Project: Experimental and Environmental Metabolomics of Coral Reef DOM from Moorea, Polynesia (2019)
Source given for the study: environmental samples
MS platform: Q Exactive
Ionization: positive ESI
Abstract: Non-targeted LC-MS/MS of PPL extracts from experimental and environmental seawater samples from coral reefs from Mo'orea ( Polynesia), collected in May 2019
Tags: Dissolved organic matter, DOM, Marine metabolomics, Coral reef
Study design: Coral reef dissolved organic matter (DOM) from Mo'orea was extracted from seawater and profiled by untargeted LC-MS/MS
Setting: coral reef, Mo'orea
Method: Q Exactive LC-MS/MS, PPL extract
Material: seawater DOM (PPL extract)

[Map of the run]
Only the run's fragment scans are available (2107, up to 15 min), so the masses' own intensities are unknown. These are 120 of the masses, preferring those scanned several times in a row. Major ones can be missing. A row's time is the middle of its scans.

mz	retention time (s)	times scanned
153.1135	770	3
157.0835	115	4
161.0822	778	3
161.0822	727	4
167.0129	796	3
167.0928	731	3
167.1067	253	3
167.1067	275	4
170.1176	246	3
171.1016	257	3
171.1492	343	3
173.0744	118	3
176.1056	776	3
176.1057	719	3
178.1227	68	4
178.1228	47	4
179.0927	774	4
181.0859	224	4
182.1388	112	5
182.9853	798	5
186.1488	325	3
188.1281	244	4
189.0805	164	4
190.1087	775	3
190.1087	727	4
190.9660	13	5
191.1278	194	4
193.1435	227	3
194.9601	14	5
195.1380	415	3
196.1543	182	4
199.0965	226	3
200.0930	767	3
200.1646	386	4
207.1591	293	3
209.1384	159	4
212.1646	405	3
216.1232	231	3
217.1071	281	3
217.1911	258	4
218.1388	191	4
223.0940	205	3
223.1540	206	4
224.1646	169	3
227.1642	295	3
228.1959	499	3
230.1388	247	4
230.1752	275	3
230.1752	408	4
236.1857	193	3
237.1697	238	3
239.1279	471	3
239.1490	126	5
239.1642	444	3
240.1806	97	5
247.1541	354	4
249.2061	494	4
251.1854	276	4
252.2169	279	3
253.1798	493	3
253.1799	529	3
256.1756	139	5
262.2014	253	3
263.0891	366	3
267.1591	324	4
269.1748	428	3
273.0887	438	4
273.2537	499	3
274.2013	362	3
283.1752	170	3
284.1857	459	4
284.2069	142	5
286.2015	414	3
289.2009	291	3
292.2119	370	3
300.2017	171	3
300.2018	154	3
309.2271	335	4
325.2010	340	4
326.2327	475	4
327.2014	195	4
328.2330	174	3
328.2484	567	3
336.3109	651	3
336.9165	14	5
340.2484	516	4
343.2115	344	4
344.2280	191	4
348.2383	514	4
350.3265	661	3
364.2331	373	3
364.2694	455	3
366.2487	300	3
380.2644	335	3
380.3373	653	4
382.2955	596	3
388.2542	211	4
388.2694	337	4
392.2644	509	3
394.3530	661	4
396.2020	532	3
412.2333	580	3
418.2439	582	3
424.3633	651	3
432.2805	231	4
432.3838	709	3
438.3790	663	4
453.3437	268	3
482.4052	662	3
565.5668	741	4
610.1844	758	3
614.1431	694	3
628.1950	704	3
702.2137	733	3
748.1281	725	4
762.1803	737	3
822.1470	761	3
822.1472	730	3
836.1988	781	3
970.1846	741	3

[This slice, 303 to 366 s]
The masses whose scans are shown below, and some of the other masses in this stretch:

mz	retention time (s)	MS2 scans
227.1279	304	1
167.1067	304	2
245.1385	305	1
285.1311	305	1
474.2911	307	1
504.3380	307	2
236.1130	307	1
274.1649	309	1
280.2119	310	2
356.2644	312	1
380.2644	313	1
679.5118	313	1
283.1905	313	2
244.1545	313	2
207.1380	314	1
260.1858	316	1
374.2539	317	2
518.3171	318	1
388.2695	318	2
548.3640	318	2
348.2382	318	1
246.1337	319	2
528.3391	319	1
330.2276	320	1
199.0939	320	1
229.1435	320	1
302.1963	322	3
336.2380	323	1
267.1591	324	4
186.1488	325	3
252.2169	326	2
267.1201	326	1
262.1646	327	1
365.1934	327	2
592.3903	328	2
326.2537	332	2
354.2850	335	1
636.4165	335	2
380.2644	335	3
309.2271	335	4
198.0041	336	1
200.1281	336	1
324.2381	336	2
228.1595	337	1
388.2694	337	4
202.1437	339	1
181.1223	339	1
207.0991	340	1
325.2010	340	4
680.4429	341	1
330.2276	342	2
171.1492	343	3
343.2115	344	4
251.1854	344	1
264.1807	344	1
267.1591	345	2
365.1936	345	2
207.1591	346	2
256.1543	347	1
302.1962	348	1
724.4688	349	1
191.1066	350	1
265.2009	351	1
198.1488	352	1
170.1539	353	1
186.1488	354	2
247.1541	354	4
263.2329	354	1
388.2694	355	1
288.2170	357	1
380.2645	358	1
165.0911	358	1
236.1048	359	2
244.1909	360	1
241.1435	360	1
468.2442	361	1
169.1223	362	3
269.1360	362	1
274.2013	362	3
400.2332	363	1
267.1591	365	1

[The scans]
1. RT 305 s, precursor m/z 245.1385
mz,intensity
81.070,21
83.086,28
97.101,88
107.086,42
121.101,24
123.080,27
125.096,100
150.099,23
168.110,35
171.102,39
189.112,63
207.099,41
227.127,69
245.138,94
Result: The ion is C12H21O5+. Estimated probability 0.97.
Peaks: 81.070 = C6H9+ | 83.086 = C6H11+ | 97.101 = C7H13+ | 107.086 = C8H11+ | 123.080 = C8H11O+ | 125.096 = C8H13O+ | 171.102 = C9H15O3+ (loss of C3H6O2) | 189.112 = C9H17O4+ (loss of C3H4O) | 227.127 = C12H19O4+ (loss of H2O) | 245.138 = C12H21O5+ precursor

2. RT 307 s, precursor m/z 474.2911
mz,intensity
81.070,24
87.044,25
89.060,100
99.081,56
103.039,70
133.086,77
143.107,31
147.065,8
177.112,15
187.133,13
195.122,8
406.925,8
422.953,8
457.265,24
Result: Ion C20H44NO11+, likely [M+NH4]+ of C20H40O11; structure open. Estimated probability 0.98.
Peaks: 81.070 = C6H9+ | 87.044 = C4H7O2+ | 89.060 = C4H9O2+ | 99.081 = C6H11O+ | 103.039 = C4H7O3+ | 133.086 = C6H13O3+ | 143.107 = C8H15O2+ | 147.065 = C6H11O4+ | 177.112 = C8H17O4+ | 187.133 = C10H19O3+ | 195.122 = C8H19O5+ | 457.265 = C20H41O11+ (loss of NH3)

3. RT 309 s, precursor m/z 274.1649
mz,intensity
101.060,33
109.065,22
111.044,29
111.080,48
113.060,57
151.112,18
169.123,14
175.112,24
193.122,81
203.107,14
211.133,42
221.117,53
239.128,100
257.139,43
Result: The ion is C13H24NO5+. Estimated probability 1.00.
Peaks: 101.060 = C5H9O2+ | 109.065 = C7H9O+ | 111.044 = C6H7O2+ | 111.080 = C7H11O+ | 113.060 = C6H9O2+ | 151.112 = C10H15O+ | 169.123 = C10H17O2+ | 175.112 = C12H15O+ | 193.122 = C12H17O2+ | 203.107 = C13H15O2+ | 211.133 = C12H19O3+ (loss of CH5NO2) | 221.117 = C13H17O3+ (loss of 2 H2O + NH3) | 239.128 = C13H19O4+ (loss of H2O + NH3) | 257.139 = C13H21O5+ (loss of NH3)

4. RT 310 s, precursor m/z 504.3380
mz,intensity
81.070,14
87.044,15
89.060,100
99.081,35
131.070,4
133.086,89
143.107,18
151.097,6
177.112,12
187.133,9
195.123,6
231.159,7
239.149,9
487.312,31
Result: Ion C22H50NO11+, likely [M+NH4]+ of C22H46O11; structure open. Estimated probability 1.00. Class: Organooxygen compounds.
Peaks: 81.070 = C6H9+ | 87.044 = C4H7O2+ | 89.060 = C4H9O2+ | 99.081 = C6H11O+ | 131.070 = C6H11O3+ | 133.086 = C6H13O3+ | 143.107 = C8H15O2+ | 151.097 = C6H15O4+ | 177.112 = C8H17O4+ | 187.133 = C10H19O3+ | 195.123 = C8H19O5+ | 231.159 = C12H23O4+ | 239.149 = C10H23O6+ | 487.312 = C22H47O11+ (loss of NH3)

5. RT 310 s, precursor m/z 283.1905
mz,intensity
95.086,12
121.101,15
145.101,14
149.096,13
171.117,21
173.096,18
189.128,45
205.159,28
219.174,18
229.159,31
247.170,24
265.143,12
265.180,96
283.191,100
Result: Ion C16H27O4+, likely [M+H]+ of C16H26O4; structure open. Estimated probability 0.98.
Peaks: 95.086 = C7H11+ | 145.101 = C11H13+ | 149.096 = C10H13O+ | 171.117 = C13H15+ | 189.128 = C13H17O+ | 205.159 = C14H21O+ (loss of C2H6O3) | 219.174 = C15H23O+ (loss of CH2O2 + H2O) | 229.159 = C16H21O+ (loss of 3 H2O) | 247.170 = C16H23O2+ (loss of 2 H2O) | 265.180 = C16H25O3+ (loss of H2O) | 283.191 = C16H27O4+ precursor

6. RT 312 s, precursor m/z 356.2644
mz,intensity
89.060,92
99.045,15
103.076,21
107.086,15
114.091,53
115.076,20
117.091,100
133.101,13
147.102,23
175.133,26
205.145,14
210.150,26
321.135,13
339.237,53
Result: The ion is C16H38NO7+. Estimated probability 1.00. Class: Organooxygen compounds.
Peaks: 89.060 = C4H9O2+ | 99.045 = C5H7O2+ | 103.076 = C5H11O2+ | 107.086 = C8H11+ | 115.076 = C6H11O2+ | 117.091 = C6H13O2+ | 133.101 = C10H13+ | 147.102 = C7H15O3+ | 175.133 = C9H19O3+ | 339.237 = C16H35O7+ (loss of NH3)

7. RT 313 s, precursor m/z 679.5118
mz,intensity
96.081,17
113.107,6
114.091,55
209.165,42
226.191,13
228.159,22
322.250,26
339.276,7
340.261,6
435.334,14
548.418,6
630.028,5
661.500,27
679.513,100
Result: The ion is C36H67N6O6+. Estimated probability 0.90. Class: Lactams.
Peaks: 96.081 = C6H10N+ | 113.107 = C6H13N2+ | 114.091 = C6H12NO+ | 209.165 = C12H21N2O+ | 226.191 = C12H24N3O+ | 228.159 = C12H22NO3+ | 322.250 = C20H34O3+• | 339.276 = C18H35N4O2+ | 548.418 = C30H54N5O4+ | 661.500 = C36H65N6O5+ (loss of H2O) | 679.513 = C36H67N6O6+ precursor

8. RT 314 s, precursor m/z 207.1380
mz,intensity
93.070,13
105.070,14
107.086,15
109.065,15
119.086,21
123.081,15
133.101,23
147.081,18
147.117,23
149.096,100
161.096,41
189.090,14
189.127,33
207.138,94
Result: The ion is C13H19O2+. Estimated probability 1.00.
Peaks: 93.070 = C7H9+ | 105.070 = C8H9+ | 107.086 = C8H11+ | 109.065 = C7H9O+ (loss of C6H10O) | 119.086 = C9H11+ (loss of C4H8O2) | 123.081 = C8H11O+ (loss of C5H8O) | 133.101 = C10H13+ (loss of C3H6O2) | 147.081 = C10H11O+ (loss of C3H8O) | 147.117 = C11H15+ (loss of C2H4O2) | 149.096 = C10H13O+ (loss of C3H6O) | 161.096 = C11H13O+ (loss of C2H6O) | 189.127 = C13H17O+ (loss of H2O) | 207.138 = C13H19O2+ precursor

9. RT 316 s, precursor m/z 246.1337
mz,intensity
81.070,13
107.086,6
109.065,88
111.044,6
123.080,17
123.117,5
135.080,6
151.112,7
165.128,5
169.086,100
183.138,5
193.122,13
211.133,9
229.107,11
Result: Ion C11H20NO5+, likely [M+NH4]+ of C11H16O5; structure open. Estimated probability 0.99.
Peaks: 81.070 = C6H9+ | 107.086 = C8H11+ | 109.065 = C7H9O+ | 111.044 = C6H7O2+ | 123.080 = C8H11O+ | 123.117 = C9H15+ | 135.080 = C9H11O+ | 151.112 = C10H15O+ (loss of CH5NO4) | 169.086 = C9H13O3+ (loss of C2H7NO2) | 229.107 = C11H17O5+ (loss of NH3)

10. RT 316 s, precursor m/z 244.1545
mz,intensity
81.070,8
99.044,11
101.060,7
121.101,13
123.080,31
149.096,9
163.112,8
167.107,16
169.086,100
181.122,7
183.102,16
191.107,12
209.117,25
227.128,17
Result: The ion is C12H22NO4+. Estimated probability 1.00.
Peaks: 81.070 = C6H9+ | 99.044 = C5H7O2+ | 101.060 = C5H9O2+ | 123.080 = C8H11O+ | 149.096 = C10H13O+ | 163.112 = C11H15O+ | 167.107 = C10H15O2+ (loss of C2H7NO2) | 169.086 = C9H13O3+ (loss of C3H9NO) | 181.122 = C11H17O2+ (loss of CH5NO2) | 183.102 = C10H15O3+ (loss of C2H7NO) | 191.107 = C12H15O2+ (loss of 2 H2O + NH3) | 209.117 = C12H17O3+ (loss of H2O + NH3) | 227.128 = C12H19O4+ (loss of NH3)

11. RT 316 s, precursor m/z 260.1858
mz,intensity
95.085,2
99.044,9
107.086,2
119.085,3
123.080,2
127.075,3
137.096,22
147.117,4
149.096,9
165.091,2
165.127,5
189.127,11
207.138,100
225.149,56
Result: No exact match. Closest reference: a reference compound, CC(C)(O)C1CC=C(CCO)C(O)C1 ([M+NH4]+ 218.1751), shifted by +42.0106 (+C2H2O). Formula C13H22O4, [M+NH4]+. Treat the relationship as a lead only.
Peaks: 95.085 = C7H11+ | 107.086 = C8H11+ | 119.085 = C9H11+ | 123.080 = C8H11O+ | 137.096 = C9H13O+ | 147.117 = C11H15+ | 149.096 = C10H13O+ | 165.091 = C10H13O2+ | 165.127 = C11H17O+ | 189.127 = C13H17O+ | 207.138 = C13H19O2+ (loss of 2 H2O + NH3) | 225.149 = C13H21O3+ (loss of H2O + NH3)

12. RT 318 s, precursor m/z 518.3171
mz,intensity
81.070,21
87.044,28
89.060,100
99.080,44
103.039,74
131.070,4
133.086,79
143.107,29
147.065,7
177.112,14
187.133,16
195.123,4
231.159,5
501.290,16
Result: Ion C22H48NO12+, likely [M+NH4]+ of C22H44O12; structure open. Estimated probability 1.00.
Peaks: 81.070 = C6H9+ | 87.044 = C4H7O2+ | 89.060 = C4H9O2+ | 99.080 = C6H11O+ | 103.039 = C4H7O3+ | 131.070 = C6H11O3+ | 133.086 = C6H13O3+ | 143.107 = C8H15O2+ | 147.065 = C6H11O4+ | 177.112 = C8H17O4+ | 187.133 = C10H19O3+ | 195.123 = C8H19O5+ | 231.159 = C12H23O4+ | 501.290 = C22H45O12+ (loss of NH3)

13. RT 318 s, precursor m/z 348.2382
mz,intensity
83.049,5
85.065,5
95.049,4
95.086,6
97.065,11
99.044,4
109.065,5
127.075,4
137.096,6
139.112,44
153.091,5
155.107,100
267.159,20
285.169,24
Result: The ion is C17H34NO6+. Estimated probability 0.99.
Peaks: 83.049 = C5H7O+ | 85.065 = C5H9O+ | 95.049 = C6H7O+ | 95.086 = C7H11+ | 97.065 = C6H9O+ | 99.044 = C5H7O2+ | 109.065 = C7H9O+ | 127.075 = C7H11O2+ | 137.096 = C9H13O+ | 139.112 = C9H15O+ | 153.091 = C9H13O2+ | 155.107 = C9H15O2+ | 267.159 = C15H23O4+ | 285.169 = C15H25O5+

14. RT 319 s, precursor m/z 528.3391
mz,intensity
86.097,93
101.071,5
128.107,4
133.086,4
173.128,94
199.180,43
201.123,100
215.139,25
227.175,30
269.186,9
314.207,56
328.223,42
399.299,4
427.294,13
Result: Ion C25H46N5O7+, likely [M+H]+ of C25H45N5O7; structure open. Estimated probability 0.97. Class: Carboxylic acids and derivatives.
Peaks: 86.097 = C5H12N+ | 101.071 = C4H9N2O+ | 128.107 = C7H14NO+ | 173.128 = C8H17N2O2+ | 199.180 = C11H23N2O+ | 201.123 = C9H17N2O3+ | 215.139 = C10H19N2O3+ | 227.175 = C12H23N2O2+ | 269.186 = C14H25N2O3+ | 314.207 = C15H28N3O4+ | 328.223 = C16H30N3O4+

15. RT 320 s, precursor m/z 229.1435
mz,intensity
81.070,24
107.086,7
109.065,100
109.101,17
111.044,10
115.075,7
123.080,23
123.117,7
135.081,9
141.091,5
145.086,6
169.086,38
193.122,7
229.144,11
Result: Ion C12H21O4+, likely [M+H]+ of C12H20O4; structure open. Estimated probability 0.95.
Peaks: 81.070 = C6H9+ | 107.086 = C8H11+ | 109.065 = C7H9O+ | 109.101 = C8H13+ | 111.044 = C6H7O2+ | 115.075 = C6H11O2+ | 123.080 = C8H11O+ | 123.117 = C9H15+ | 135.081 = C9H11O+ | 141.091 = C8H13O2+ (loss of C4H8O2) | 145.086 = C7H13O3+ (loss of C5H8O) | 169.086 = C9H13O3+ (loss of C3H8O) | 193.122 = C12H17O2+ (loss of 2 H2O) | 229.144 = C12H21O4+ precursor

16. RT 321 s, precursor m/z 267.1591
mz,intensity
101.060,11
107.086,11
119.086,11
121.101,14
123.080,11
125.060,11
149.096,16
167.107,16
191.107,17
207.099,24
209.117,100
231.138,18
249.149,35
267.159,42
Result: The ion is C15H23O4+. Estimated probability 1.00.
Peaks: 101.060 = C5H9O2+ | 107.086 = C8H11+ | 119.086 = C9H11+ | 123.080 = C8H11O+ | 125.060 = C7H9O2+ | 149.096 = C10H13O+ | 167.107 = C10H15O2+ | 191.107 = C12H15O2+ (loss of C3H8O2) | 209.117 = C12H17O3+ (loss of C3H6O) | 231.138 = C15H19O2+ (loss of 2 H2O) | 249.149 = C15H21O3+ (loss of H2O) | 267.159 = C15H23O4+ precursor

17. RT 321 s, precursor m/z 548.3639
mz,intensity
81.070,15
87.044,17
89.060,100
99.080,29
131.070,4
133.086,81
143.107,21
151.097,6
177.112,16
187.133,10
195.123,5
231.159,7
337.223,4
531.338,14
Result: Ion C24H54NO12+, likely [M+NH4]+ of C24H50O12; structure open. Estimated probability 0.99. Class: Organooxygen compounds.
Peaks: 81.070 = C6H9+ | 87.044 = C4H7O2+ | 89.060 = C4H9O2+ | 99.080 = C6H11O+ | 131.070 = C6H11O3+ | 133.086 = C6H13O3+ | 143.107 = C8H15O2+ | 151.097 = C6H15O4+ | 177.112 = C8H17O4+ | 187.133 = C10H19O3+ | 195.123 = C8H19O5+ | 231.159 = C12H23O4+ | 531.338 = C24H51O12+ (loss of NH3)

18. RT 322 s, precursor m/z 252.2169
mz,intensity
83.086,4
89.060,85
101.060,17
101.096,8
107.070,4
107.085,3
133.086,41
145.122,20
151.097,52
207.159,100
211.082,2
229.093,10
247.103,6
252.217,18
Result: Ion C12H30NO4+, likely [M+NH4]+ of C12H26O4; structure open. Estimated probability 0.95. Class: Organooxygen compounds.
Peaks: 89.060 = C4H9O2+ | 101.060 = C5H9O2+ | 101.096 = C6H13O+ | 107.070 = C4H11O3+ | 133.086 = C6H13O3+ | 151.097 = C6H15O4+ | 207.159 = C10H23O4+ (loss of C2H7N) | 252.217 = C12H30NO4+ precursor

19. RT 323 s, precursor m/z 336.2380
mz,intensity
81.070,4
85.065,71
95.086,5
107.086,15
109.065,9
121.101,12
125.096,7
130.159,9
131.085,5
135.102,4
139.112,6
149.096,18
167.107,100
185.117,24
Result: Ion C16H34NO6+, likely [M+NH4]+ of C16H30O6; structure open. Estimated probability 0.94.
Peaks: 85.065 = C5H9O+ | 95.086 = C7H11+ | 107.086 = C8H11+ | 109.065 = C7H9O+ | 125.096 = C8H13O+ | 131.085 = C10H11+ | 139.112 = C9H15O+ | 149.096 = C10H13O+ | 167.107 = C10H15O2+

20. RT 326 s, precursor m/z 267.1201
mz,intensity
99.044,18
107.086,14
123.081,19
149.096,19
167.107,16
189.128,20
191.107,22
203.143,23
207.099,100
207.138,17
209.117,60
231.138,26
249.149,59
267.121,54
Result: Ion C12H20NaO5+, likely [M+Na]+ of C12H20O5; structure open. This scan alone may not settle the call. Estimated probability 0.81.
Peaks: 99.044 = C5H7O2+ | 107.086 = C8H11+ | 123.081 = C8H11O+ | 149.096 = C10H13O+ | 167.107 = C10H15O2+ | 191.107 = C12H15O2+ | 207.099 = C10H16NaO3+ (loss of C2H4O2) | 209.117 = C12H17O3+ | 267.121 = C12H20NaO5+ precursor

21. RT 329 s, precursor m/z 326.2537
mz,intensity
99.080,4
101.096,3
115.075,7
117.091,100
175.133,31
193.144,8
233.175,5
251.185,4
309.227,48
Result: [M+NH4]+ of C15H32O6; a weak lead is PPG (5), CC(O)COC(C)COC(C)COC(C)COC(C)CO or something close to it. Estimated probability 0.57. Class: Organooxygen compounds.
Peaks: 99.080 = C6H11O+ | 115.075 = C6H11O2+ | 117.091 = C6H13O2+ | 175.133 = C9H19O3+ | 193.144 = C9H21O4+ | 233.175 = C12H25O4+ | 251.185 = C12H27O5+ (loss of C3H9NO) | 309.227 = C15H33O6+ (loss of NH3)
Ranked candidates for C15H32O6 [M+NH4]+: 33% PPG (5), CC(O)COC(C)COC(C)COC(C)COC(C)CO | 22% OCCCOCCCOCCCOCCCOCCCO | 6% CC(O)COCC(C)OCC(C)OCC(C)OCC(C)O (in silico) | 4% CC(O)COC(C)COCC(C)OCC(C)OCC(C)O | 3% CC(O)COCC(C)OC(C)COCC(C)OC(C)CO | 32% none of these

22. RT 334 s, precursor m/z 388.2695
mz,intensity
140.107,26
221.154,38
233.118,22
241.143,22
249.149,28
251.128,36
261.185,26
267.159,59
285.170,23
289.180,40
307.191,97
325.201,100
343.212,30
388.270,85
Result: Tentative composition C20H38NO6+. Estimated probability 0.52.
Peaks: 241.143 = C13H21O4+ | 261.185 = C17H25O2+ | 285.170 = C15H25O5+ | 289.180 = C18H25O3+ | 307.191 = C18H27O4+ | 325.201 = C18H29O5+ | 343.212 = C18H31O6+ (loss of C2H7N) | 388.270 = C20H38NO6+ precursor

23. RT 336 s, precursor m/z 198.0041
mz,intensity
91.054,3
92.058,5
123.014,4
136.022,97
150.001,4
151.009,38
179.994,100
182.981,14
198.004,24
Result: Ion C8H8NOS2+, likely [M+H]+ of C8H7NOS2; structure open. Estimated probability 0.89. Class: Benzothiazoles.
Peaks: 136.022 = C7H6NS+ (loss of CH2OS) | 150.001 = C7H4NOS+ (loss of CH4S) | 151.009 = C7H5NOS+• | 179.994 = C8H6NS2+ (loss of H2O) | 182.981 = C7H5NOS2+• | 198.004 = C8H8NOS2+ precursor
Ranked candidates for C8H7NOS2 [M+H]+: 21% 2-methylsulfinyl-1,3-benzothiazole, CS(=O)c1nc2ccccc2s1 (in silico) | 79% none of these

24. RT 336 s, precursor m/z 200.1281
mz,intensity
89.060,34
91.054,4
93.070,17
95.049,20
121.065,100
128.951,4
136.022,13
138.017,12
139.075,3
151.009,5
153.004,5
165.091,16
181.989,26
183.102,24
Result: Tentatively 2-(2-phenoxyethoxy)ethanol, OCCOCCOc1ccccc1 (C10H14O3, [M+NH4]+). Estimated probability 0.65.
Peaks: 89.060 = C4H9O2+ | 93.070 = C7H9+ | 95.049 = C6H7O+ | 121.065 = C8H9O+ | 165.091 = C10H13O2+ (loss of H2O + NH3) | 183.102 = C10H15O3+ (loss of NH3)
Ranked candidates for C10H14O3 [M+NH4]+: 65% 2-(2-phenoxyethoxy)ethanol, OCCOCCOc1ccccc1 | 35% none of these

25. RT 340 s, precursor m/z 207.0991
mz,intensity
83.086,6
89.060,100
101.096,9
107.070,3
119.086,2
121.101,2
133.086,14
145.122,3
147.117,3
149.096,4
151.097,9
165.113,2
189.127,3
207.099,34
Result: Ion C10H16NaO3+, likely [M+Na]+ of C10H16O3; structure open. This scan alone may not settle the call. Estimated probability 0.79.
Peaks: 83.086 = C6H11+ | 89.060 = C4H9O2+ | 101.096 = C6H13O+ | 133.086 = C6H13O3+ (loss of C4H3Na) | 149.096 = C10H13O+ | 207.099 = C10H16NaO3+ precursor

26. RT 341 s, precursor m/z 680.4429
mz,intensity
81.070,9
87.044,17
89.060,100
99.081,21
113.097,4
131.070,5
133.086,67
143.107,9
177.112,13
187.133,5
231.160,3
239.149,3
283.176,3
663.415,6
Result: [M+NH4]+ of C30H62O15; a weak lead is OCCOCCOCCOCCOCCOCCOCCCCOCCOCCOCCOCCOCCOCCOCCO or something close to it. Estimated probability 0.52. Class: Organooxygen compounds.
Peaks: 81.070 = C6H9+ | 87.044 = C4H7O2+ | 89.060 = C4H9O2+ | 99.081 = C6H11O+ | 131.070 = C6H11O3+ | 133.086 = C6H13O3+ | 143.107 = C8H15O2+ | 177.112 = C8H17O4+ | 187.133 = C10H19O3+ | 663.415 = C30H63O15+ (loss of NH3)

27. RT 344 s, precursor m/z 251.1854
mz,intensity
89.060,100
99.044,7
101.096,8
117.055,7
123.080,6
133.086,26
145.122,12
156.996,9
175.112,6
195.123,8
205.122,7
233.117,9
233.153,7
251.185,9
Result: [M+H]+ of C12H26O5; a weak lead is Tetraethyleneglycol monobutyl ether, CCCCOCCOCCOCCOCCO or something close to it. Estimated probability 0.56. Class: Organooxygen compounds.
Peaks: 89.060 = C4H9O2+ | 99.044 = C5H7O2+ | 101.096 = C6H13O+ | 117.055 = C5H9O3+ | 123.080 = C8H11O+ | 133.086 = C6H13O3+ | 145.122 = C8H17O2+ | 195.123 = C8H19O5+ (loss of C4H8) | 251.185 = C12H27O5+ precursor
Ranked candidates for C12H26O5 [M+H]+: 40% Tetraethyleneglycol monobutyl ether, CCCCOCCOCCOCCOCCO | 60% none of these

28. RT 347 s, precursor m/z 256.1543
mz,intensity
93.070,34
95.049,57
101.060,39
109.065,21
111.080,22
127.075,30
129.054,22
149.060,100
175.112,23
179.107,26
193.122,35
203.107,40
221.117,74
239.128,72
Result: Ion C13H22NO4+, likely [M+NH4]+ of C13H18O4; structure open. Estimated probability 0.97.
Peaks: 93.070 = C7H9+ | 95.049 = C6H7O+ | 101.060 = C5H9O2+ | 109.065 = C7H9O+ | 111.080 = C7H11O+ | 127.075 = C7H11O2+ | 129.054 = C6H9O3+ | 175.112 = C12H15O+ | 179.107 = C11H15O2+ (loss of C2H7NO2) | 193.122 = C12H17O2+ (loss of CH5NO2) | 203.107 = C13H15O2+ (loss of 2 H2O + NH3) | 221.117 = C13H17O3+ (loss of H2O + NH3) | 239.128 = C13H19O4+ (loss of NH3)

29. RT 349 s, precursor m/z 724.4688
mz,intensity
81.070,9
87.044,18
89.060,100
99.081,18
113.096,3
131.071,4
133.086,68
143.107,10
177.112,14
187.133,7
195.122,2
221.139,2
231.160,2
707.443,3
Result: Tentative composition C32H70NO16+. Estimated probability 0.59.
Peaks: 81.070 = C6H9+ | 87.044 = C4H7O2+ | 89.060 = C4H9O2+ | 99.081 = C6H11O+ | 131.071 = C6H11O3+ | 133.086 = C6H13O3+ | 143.107 = C8H15O2+ | 177.112 = C8H17O4+ | 187.133 = C10H19O3+
Ranked candidates for C32H66O16 [M+NH4]+: 11% OCCOCCOCCOCCOCCOCCOCCOCCCCOCCOCCOCCOCCOCCOCCOCCO (in silico) | 4% CCOCCOCCOCCOCCOCCOCCOCCOCCOCCOCCOCCOCCOCCOCCOCCO | 85% none of these

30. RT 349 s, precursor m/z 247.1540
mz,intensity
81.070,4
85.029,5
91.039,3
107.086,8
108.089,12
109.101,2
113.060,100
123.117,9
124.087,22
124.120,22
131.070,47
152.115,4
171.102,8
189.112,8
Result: Ion C12H23O5+, likely [M+H]+ of C12H22O5; structure open. Estimated probability 0.82.
Peaks: 81.070 = C6H9+ | 85.029 = C4H5O2+ | 107.086 = C8H11+ | 113.060 = C6H9O2+ | 123.117 = C9H15+ | 131.070 = C6H11O3+ | 171.102 = C9H15O3+ (loss of C3H8O2) | 189.112 = C9H17O4+ (loss of C3H6O)

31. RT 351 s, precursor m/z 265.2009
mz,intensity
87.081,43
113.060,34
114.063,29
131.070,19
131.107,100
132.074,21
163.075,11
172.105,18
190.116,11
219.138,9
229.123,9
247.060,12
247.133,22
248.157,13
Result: By mass alone: 131.107 C7H15O2+, 87.081 C5H11O+. Candidate ion formulas, none certain: C13H29O5+ 0.22.

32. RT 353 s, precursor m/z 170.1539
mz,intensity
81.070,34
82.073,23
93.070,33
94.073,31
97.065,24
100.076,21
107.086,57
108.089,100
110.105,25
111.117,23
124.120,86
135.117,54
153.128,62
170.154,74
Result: Ion C10H20NO+, likely [M+H]+ of C10H19NO; structure open. Estimated probability 0.88.
Peaks: 81.070 = C6H9+ (loss of C4H11NO) | 93.070 = C7H9+ | 97.065 = C6H9O+ (loss of C4H11N) | 100.076 = C5H10NO+ (loss of C5H10) | 107.086 = C8H11+ | 111.117 = C8H15+ (loss of C2H5NO) | 135.117 = C10H15+ (loss of H2O + NH3) | 153.128 = C10H17O+ (loss of NH3) | 170.154 = C10H20NO+ precursor

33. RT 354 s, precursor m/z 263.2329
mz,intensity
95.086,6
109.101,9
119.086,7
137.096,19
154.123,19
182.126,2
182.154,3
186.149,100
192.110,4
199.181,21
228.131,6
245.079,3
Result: Candidate ion formulas, none certain: C13H31N2O3+ 0.19.

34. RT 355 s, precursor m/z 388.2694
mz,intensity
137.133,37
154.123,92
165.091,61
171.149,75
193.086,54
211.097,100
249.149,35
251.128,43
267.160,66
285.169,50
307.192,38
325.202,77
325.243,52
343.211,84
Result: Tentative composition C20H38NO6+. Estimated probability 0.88.
Peaks: 137.133 = C10H17+ | 154.123 = C9H16NO+ | 165.091 = C10H13O2+ | 193.086 = C11H13O3+ | 211.097 = C11H15O4+ | 285.169 = C15H25O5+ | 343.211 = C18H31O6+ (loss of C2H7N)

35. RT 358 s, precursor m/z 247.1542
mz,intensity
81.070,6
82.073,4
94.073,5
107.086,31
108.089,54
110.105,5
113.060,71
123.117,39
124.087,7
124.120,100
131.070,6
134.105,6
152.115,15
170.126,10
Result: Ion C12H23O5+, likely [M+H]+ of C12H22O5; structure open. Some main peaks are unassigned, so the spectrum may be mixed.

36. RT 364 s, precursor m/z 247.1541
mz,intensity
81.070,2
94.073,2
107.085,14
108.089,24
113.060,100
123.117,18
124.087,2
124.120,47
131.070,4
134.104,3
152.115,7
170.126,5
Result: Ion C12H23O5+, likely [M+H]+ of C12H22O5; structure open. Estimated probability 0.83.
Peaks: 107.085 = C8H11+ | 113.060 = C6H9O2+ | 123.117 = C9H15+ | 131.070 = C6H11O3+

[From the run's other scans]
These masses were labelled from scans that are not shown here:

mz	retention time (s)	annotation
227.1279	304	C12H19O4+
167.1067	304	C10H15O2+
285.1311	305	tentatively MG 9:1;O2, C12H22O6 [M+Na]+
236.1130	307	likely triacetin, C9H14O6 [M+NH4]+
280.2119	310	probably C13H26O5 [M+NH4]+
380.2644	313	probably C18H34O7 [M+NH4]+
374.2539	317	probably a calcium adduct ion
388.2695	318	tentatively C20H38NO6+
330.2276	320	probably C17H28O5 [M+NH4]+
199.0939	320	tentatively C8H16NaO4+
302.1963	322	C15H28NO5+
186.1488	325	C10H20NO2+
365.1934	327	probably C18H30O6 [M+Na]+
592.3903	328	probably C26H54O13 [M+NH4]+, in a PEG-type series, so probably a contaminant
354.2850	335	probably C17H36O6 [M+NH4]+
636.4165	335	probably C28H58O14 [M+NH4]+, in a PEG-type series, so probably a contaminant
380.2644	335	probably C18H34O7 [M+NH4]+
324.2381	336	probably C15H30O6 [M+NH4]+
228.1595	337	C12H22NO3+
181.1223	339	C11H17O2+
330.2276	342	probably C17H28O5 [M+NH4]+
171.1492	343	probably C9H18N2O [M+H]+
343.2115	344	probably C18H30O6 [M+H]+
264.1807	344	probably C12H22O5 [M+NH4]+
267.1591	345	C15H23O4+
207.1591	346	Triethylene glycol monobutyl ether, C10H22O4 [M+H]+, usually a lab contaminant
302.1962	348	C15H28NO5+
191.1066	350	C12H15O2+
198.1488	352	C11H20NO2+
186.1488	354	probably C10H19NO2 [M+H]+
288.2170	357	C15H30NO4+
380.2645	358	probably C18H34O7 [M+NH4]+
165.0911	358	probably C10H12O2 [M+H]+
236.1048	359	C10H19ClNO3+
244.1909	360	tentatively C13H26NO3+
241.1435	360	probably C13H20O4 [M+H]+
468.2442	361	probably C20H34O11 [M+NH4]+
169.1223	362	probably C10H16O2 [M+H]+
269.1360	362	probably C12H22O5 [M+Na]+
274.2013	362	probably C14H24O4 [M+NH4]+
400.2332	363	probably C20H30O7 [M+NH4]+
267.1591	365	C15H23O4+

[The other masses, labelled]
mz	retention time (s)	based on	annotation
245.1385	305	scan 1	C12H21O5+
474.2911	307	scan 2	probably C20H40O11 [M+NH4]+
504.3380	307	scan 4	probably C22H46O11 [M+NH4]+, in a PEG-type series, so probably a contaminant
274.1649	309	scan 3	C13H24NO5+
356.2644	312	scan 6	C16H38NO7+
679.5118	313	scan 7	C36H67N6O6+
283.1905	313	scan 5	probably C16H26O4 [M+H]+
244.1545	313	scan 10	C12H22NO4+
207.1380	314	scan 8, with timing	probably [M+H-2H2O]+ of the molecule that gives 260.1858 (C13H22O4)
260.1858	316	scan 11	probably C13H22O4 [M+NH4]+
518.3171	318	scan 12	probably C22H44O12 [M+NH4]+
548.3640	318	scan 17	probably C24H50O12 [M+NH4]+, in a PEG-type series, so probably a contaminant
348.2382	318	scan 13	C17H34NO6+
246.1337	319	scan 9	probably C11H16O5 [M+NH4]+
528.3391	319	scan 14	probably C25H45N5O7 [M+H]+
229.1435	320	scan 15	probably C12H20O4 [M+H]+
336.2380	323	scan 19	probably C16H30O6 [M+NH4]+
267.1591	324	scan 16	C15H23O4+
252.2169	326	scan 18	probably C12H26O4 [M+NH4]+
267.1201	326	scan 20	probably C12H20O5 [M+Na]+
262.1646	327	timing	probably [M+NH4]+ of the molecule that gives 267.1201 (C12H20O5)
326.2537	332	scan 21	tentatively PPG (5) or an isomer, C15H32O6 [M+NH4]+, usually a lab contaminant
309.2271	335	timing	probably [M+H]+ of the molecule that gives 326.2537 (tentatively PPG (5) or an isomer), usually a lab contaminant
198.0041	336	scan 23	probably C8H7NOS2 [M+H]+
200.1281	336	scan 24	tentatively 2-(2-phenoxyethoxy)ethanol, C10H14O3 [M+NH4]+, usually a lab contaminant
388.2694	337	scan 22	tentatively C20H38NO6+
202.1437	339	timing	probably [M+NH4]+ of the molecule that gives 207.0991 (C10H16O3)
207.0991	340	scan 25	probably C10H16O3 [M+Na]+
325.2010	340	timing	probably [M+H-H2O]+ of the molecule that gives 343.2115 (C18H30O6)
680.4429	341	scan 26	tentatively OCCOCCOCCOCCOCCOCCOCCCCOCCOCCOCCOCCOCCOCCOCCO or an isomer, C30H62O15 [M+NH4]+, usually a lab contaminant
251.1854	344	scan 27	tentatively Tetraethyleneglycol monobutyl ether or an isomer, C12H26O5 [M+H]+, usually a lab contaminant
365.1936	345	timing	probably [M+Na]+ of the molecule that gives 343.2115 (C18H30O6)
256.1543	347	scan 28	probably C13H18O4 [M+NH4]+
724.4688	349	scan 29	tentatively C32H70NO16+, in a PEG-type series, so probably a contaminant
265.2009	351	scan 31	unassigned
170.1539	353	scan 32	probably C10H19NO [M+H]+
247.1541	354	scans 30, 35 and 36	probably C12H22O5 [M+H]+
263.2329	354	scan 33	unassigned
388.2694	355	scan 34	tentatively C20H38NO6+

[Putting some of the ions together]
- At 316 s, 2 masses probably come from one molecule, C13H22O4: 260.1858 [M+NH4]+ and 207.1380 [M+H-2H2O]+.
- At 326 s, 2 masses probably come from one molecule, C12H20O5: 267.1201 [M+Na]+ and 262.1646 [M+NH4]+.
- At 332 s, 2 masses probably come from one molecule, tentatively PPG (5) or an isomer (C15H32O6), usually a lab contaminant: 326.2537 [M+NH4]+ and 309.2271 [M+H]+.
- At 340 s, 2 masses probably come from one molecule, C10H16O3: 207.0991 [M+Na]+ and 202.1437 [M+NH4]+.
- At 344 s, 3 masses probably come from one molecule, C18H30O6: 343.2115 [M+H]+, 365.1936 [M+Na]+ and 325.2010 [M+H-H2O]+.